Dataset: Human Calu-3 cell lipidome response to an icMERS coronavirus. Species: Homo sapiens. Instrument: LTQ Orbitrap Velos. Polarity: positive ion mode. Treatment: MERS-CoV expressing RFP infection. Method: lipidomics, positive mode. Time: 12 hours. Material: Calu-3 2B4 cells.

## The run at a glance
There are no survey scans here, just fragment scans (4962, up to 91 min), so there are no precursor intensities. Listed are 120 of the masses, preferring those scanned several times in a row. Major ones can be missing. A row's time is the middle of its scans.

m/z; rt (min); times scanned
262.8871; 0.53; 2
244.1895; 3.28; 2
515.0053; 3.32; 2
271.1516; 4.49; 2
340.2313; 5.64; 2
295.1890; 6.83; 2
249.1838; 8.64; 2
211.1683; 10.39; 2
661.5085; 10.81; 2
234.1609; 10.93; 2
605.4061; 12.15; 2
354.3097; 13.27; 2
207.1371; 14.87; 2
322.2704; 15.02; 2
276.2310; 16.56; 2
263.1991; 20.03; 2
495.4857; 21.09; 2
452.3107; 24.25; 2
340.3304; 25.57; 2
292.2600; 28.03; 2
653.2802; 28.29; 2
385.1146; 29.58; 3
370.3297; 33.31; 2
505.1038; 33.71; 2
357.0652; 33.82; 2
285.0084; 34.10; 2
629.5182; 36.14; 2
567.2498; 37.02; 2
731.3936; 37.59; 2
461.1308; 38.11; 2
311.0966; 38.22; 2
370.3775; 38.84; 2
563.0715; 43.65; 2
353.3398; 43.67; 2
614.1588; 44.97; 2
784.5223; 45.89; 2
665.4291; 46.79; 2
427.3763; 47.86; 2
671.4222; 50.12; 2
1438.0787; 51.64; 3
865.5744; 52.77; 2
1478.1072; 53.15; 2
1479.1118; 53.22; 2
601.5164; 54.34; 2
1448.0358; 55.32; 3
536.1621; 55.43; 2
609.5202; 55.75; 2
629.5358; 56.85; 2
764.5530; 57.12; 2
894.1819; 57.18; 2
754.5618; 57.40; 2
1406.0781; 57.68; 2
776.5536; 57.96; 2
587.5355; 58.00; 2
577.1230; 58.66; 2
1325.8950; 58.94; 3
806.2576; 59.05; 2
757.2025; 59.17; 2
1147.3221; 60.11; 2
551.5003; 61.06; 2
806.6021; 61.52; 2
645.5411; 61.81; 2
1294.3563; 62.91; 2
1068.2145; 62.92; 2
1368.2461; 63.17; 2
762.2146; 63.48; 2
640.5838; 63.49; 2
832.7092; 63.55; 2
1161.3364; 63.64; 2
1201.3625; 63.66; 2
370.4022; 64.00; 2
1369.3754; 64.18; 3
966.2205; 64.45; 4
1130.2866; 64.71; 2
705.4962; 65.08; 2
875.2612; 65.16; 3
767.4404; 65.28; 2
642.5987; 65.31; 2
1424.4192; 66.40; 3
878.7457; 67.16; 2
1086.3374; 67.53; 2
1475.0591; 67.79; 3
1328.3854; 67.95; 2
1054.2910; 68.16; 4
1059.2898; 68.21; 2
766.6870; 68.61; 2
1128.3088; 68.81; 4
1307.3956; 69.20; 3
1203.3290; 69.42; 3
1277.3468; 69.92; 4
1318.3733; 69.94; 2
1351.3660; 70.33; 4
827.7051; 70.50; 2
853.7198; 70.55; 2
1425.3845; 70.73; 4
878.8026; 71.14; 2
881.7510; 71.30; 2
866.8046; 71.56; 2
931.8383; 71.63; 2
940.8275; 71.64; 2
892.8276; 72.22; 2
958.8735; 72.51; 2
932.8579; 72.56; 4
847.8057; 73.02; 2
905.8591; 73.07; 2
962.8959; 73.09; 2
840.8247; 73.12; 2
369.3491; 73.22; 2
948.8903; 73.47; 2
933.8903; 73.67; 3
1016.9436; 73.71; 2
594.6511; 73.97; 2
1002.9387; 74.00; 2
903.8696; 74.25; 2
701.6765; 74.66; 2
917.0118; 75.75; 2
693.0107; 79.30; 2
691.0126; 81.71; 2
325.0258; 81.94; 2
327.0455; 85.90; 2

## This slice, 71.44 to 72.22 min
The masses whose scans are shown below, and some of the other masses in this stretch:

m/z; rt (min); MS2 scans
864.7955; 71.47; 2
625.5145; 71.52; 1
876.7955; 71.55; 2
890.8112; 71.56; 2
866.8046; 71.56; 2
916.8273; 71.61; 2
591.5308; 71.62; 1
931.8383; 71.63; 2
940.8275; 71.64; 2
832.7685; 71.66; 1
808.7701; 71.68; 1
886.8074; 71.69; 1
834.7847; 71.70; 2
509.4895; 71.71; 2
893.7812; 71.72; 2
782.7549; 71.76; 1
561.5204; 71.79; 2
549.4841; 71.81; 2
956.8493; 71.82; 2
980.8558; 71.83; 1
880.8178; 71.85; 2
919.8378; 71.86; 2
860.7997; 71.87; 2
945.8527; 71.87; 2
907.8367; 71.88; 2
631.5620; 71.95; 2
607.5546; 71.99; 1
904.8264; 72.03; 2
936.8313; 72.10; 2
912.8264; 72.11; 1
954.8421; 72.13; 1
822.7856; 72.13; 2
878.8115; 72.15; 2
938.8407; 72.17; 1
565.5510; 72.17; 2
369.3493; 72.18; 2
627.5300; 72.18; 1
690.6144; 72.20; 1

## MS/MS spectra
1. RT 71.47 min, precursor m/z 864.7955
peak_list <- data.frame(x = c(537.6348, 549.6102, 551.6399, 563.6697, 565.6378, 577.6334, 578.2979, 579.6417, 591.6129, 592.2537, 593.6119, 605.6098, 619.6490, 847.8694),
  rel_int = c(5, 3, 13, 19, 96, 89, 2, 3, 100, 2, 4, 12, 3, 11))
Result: Best ion formula, uncertain: C54H106NO6+. This scan alone may not settle the call.

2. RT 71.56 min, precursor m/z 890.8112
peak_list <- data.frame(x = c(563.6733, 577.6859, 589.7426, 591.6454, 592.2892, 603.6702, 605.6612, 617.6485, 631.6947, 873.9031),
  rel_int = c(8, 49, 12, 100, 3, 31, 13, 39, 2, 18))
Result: Best ion formula, uncertain: C56H108NO6+.

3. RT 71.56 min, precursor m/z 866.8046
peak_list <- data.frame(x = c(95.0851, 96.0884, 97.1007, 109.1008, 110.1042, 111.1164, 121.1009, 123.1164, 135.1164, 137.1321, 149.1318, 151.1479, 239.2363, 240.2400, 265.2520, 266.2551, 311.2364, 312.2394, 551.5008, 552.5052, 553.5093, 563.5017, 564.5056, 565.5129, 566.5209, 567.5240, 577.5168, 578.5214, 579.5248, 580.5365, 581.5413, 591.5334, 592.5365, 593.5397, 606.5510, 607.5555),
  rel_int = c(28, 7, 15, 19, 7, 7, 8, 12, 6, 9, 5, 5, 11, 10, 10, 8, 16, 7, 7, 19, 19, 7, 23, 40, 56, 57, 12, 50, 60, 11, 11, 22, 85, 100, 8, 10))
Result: Best ion formula, uncertain: C54H106NO6+. The selected precursor is its M+2 isotope peak.

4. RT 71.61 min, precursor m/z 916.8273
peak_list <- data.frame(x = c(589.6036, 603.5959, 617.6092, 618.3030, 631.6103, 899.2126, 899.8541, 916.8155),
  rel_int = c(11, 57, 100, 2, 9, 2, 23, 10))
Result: The ion is C58H110NO6+. Likely class: Glycerolipids. This scan alone may not settle the call.

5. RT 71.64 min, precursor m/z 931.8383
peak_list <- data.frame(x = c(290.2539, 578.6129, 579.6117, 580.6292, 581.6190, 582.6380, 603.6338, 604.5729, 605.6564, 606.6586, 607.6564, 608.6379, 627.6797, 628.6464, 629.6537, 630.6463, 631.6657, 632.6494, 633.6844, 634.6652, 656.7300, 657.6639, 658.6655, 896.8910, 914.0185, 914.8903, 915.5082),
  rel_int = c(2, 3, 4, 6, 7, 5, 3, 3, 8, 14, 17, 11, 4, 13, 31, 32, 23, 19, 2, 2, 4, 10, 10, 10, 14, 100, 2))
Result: Best ion formula, uncertain: C58H111N2O6+. Another ion of the same compound would help confirm this.

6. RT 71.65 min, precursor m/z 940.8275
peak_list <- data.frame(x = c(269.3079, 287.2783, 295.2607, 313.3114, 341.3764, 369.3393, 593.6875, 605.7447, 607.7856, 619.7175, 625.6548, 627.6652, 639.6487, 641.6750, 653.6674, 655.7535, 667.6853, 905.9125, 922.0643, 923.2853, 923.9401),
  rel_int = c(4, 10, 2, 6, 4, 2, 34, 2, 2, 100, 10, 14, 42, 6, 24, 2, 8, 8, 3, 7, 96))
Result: Best ion formula, uncertain: C60H110NO6+.

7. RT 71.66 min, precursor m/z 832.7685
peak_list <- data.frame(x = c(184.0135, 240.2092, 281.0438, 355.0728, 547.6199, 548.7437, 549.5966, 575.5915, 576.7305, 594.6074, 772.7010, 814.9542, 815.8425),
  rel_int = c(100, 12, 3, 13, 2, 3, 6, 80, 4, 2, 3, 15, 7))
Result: Best ion formula, uncertain: C53H102NO5+. This scan alone may not settle the call. Some main peaks are unassigned, so the spectrum may be mixed.

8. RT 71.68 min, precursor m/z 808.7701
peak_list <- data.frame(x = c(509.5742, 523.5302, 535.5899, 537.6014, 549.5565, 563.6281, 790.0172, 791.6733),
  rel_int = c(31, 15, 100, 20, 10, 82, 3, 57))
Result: Best ion formula, uncertain: C51H102NO5+. This scan alone may not settle the call.

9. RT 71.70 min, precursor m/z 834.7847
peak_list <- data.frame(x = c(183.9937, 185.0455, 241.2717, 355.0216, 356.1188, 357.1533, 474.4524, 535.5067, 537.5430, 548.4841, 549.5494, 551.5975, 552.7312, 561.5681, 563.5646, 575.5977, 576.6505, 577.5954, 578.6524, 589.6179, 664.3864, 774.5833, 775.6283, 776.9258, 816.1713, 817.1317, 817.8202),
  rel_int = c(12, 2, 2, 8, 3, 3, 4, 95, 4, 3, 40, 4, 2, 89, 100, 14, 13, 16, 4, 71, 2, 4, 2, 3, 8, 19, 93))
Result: Best ion formula, uncertain: C53H104NO5+. This scan alone may not settle the call.

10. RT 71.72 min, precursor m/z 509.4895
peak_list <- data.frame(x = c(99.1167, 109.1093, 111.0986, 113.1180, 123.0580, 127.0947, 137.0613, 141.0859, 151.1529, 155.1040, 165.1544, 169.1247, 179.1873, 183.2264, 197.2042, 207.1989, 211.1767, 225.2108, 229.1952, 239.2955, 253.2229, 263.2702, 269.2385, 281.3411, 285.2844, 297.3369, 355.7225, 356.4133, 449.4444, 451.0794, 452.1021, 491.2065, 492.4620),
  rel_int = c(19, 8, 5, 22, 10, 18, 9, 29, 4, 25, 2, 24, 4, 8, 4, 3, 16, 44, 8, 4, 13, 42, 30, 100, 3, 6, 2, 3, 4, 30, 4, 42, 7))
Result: Best ion formula, uncertain: C33H65O3+. This scan alone may not settle the call. Some main peaks are unassigned, so the spectrum may be mixed.

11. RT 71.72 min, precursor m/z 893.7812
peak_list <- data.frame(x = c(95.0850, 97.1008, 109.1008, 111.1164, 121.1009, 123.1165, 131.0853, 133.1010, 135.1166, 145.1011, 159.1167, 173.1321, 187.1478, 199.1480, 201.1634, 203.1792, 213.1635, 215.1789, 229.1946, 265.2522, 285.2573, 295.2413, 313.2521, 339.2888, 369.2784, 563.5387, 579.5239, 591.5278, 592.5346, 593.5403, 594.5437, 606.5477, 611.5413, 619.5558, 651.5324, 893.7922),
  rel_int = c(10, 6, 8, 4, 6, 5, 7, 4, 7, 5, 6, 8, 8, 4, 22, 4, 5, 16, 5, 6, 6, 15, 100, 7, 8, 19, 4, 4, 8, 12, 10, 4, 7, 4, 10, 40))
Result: By mass alone: 173.1321 C13H17+, 159.1167 C12H15+, 145.1011 C11H13+, 135.1166 C10H15+, 131.0853 C10H11+, 123.1165 C9H15+, 121.1009 C9H13+, 109.1008 C8H13+, 97.1008 C7H13+, 95.0850 C7H11+. No formula scored well. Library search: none.

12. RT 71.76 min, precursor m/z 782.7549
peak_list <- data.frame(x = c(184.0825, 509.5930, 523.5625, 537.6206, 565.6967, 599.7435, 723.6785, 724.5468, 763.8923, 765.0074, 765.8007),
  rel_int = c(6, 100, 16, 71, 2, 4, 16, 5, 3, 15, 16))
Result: Best ion formula, uncertain: C49H100NO5+. This scan alone may not settle the call.

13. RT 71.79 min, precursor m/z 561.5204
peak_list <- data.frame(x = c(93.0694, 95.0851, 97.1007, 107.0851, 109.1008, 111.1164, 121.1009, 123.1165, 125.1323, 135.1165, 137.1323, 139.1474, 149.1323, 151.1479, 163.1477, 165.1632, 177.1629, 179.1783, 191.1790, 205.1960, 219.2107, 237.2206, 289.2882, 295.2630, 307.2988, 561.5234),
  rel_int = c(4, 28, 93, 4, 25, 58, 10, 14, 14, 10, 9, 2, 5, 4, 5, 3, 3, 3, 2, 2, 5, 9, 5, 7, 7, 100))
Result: Tentative formulas, best first: C37H69O3+, score 0.86. Assuming C37H69O3+: fragment formulas: 307.2988 C21H39O+, 295.2630 C19H35O2+, 289.2882 C21H37+, 237.2206 C16H29O+, 219.2107 C16H27+, 163.1477 C12H19+, 151.1479 C11H19+, 149.1323 C11H17+, 137.1323 C10H17+, 135.1165 C10H15+, 125.1323 C9H17+, 123.1165 C9H15+, 121.1009 C9H13+, 111.1164 C8H15+, 109.1008 C8H13+, 107.0851 C8H11+, 97.1007 C7H13+, 95.0851 C7H11+. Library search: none.

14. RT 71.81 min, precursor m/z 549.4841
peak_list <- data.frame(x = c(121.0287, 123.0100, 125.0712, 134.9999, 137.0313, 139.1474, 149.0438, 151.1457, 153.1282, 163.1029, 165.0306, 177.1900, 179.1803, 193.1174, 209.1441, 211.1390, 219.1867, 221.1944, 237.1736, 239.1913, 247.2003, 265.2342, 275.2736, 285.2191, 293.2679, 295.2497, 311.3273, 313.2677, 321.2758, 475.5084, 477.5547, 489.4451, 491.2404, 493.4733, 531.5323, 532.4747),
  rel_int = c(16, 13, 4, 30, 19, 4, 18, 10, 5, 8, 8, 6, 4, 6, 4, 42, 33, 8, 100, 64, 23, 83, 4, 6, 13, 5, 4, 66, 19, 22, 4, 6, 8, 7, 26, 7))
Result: The ion is C35H65O4+. This scan alone may not settle the call.

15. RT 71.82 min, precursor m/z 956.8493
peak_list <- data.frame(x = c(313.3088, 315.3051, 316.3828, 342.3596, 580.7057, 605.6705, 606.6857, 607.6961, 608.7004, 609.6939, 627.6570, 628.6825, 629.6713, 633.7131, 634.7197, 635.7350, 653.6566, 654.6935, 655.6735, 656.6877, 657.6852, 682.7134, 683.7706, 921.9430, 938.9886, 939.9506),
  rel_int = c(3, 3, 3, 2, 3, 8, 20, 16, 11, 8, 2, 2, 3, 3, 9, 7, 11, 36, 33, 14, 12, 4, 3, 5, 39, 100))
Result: Best ion formula, uncertain: C61H112NO6+. The selected precursor is its M+2 isotope peak.

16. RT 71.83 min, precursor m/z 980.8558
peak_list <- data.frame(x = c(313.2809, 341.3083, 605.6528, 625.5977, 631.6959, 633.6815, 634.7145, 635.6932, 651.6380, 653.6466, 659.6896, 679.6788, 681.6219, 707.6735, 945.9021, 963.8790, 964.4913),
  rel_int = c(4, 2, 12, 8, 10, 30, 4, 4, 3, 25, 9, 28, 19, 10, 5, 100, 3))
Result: Best ion formula, uncertain: C63H114NO6+. This scan alone may not settle the call.

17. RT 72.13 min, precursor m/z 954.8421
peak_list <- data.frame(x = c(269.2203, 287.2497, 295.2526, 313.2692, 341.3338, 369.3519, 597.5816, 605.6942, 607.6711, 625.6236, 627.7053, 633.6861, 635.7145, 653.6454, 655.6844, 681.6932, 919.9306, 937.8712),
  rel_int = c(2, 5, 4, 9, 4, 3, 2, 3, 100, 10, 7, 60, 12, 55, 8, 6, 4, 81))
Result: Best ion formula, uncertain: C61H112NO6+.

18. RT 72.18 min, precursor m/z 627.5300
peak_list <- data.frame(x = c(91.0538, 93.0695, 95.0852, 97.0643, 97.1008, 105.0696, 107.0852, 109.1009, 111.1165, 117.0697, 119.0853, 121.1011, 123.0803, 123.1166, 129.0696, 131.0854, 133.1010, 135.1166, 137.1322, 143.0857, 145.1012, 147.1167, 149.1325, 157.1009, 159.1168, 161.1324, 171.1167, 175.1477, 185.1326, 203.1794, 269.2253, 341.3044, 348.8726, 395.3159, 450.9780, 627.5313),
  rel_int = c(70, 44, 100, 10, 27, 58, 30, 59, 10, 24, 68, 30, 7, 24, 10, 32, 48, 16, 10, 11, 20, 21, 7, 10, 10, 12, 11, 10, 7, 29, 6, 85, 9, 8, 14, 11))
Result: C41H71O4+; most likely C41H72O5 as [M+H-H2O]+. No structure assigned. Likely class: Glycerolipids.
Peaks: 91.0538 C7H7+; 93.0695 C7H9+; 95.0852 C7H11+; 97.0643 C6H9O+; 97.1008 C7H13+; 105.0696 C8H9+; 107.0852 C8H11+; 109.1009 C8H13+; 111.1165 C8H15+; 117.0697 C9H9+; 119.0853 C9H11+; 121.1011 C9H13+; 123.0803 C8H11O+; 123.1166 C9H15+; 129.0696 C10H9+; 131.0854 C10H11+; 133.1010 C10H13+; 135.1166 C10H15+; 137.1322 C10H17+; 143.0857 C11H11+; 145.1012 C11H13+; 147.1167 C11H15+; 149.1325 C11H17+; 157.1009 C12H13+; 159.1168 C12H15+; 161.1324 C12H17+; 171.1167 C13H15+; 175.1477 C13H19+; 185.1326 C14H17+; 203.1794 C15H23+; 269.2253 C20H29+; 341.3044 C21H41O3+; 395.3159 C24H43O4+; 627.5313 C41H71O4+ precursor

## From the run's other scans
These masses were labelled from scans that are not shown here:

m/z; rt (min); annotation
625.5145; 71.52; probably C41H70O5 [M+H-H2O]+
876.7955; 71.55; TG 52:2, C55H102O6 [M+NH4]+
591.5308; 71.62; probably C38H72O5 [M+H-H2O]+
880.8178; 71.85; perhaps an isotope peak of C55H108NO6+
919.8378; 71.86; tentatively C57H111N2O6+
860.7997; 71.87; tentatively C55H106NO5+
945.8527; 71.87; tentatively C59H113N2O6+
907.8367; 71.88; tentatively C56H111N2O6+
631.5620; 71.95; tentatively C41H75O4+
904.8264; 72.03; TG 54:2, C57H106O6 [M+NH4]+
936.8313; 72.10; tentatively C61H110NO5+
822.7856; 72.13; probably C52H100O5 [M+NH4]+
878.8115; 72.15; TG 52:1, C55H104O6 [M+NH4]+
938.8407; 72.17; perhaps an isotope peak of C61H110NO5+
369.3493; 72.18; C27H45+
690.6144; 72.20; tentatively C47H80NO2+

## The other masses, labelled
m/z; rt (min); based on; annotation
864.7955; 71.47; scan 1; tentatively C54H106NO6+
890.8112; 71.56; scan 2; tentatively C56H108NO6+
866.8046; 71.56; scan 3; perhaps an isotope peak of C54H106NO6+
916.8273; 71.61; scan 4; probably C58H110NO6+
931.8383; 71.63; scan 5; tentatively C58H111N2O6+
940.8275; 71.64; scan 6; tentatively C60H110NO6+
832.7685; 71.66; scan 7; tentatively C53H102NO5+ (the spectrum may be mixed)
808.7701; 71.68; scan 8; tentatively C51H102NO5+
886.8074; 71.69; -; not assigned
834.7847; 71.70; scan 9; tentatively C53H104NO5+
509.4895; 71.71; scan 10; tentatively C33H65O3+ (the spectrum may be mixed)
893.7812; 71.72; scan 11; not assigned
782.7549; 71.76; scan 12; tentatively C49H100NO5+
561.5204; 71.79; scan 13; not assigned
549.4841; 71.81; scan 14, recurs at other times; probably C35H65O4+ (perhaps background, or a peak's tail)
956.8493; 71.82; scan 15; perhaps an isotope peak of C61H112NO6+
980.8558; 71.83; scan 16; tentatively C63H114NO6+
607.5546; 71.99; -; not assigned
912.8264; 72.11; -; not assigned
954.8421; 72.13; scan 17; tentatively C61H112NO6+
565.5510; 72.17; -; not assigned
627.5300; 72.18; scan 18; probably C41H72O5 [M+H-H2O]+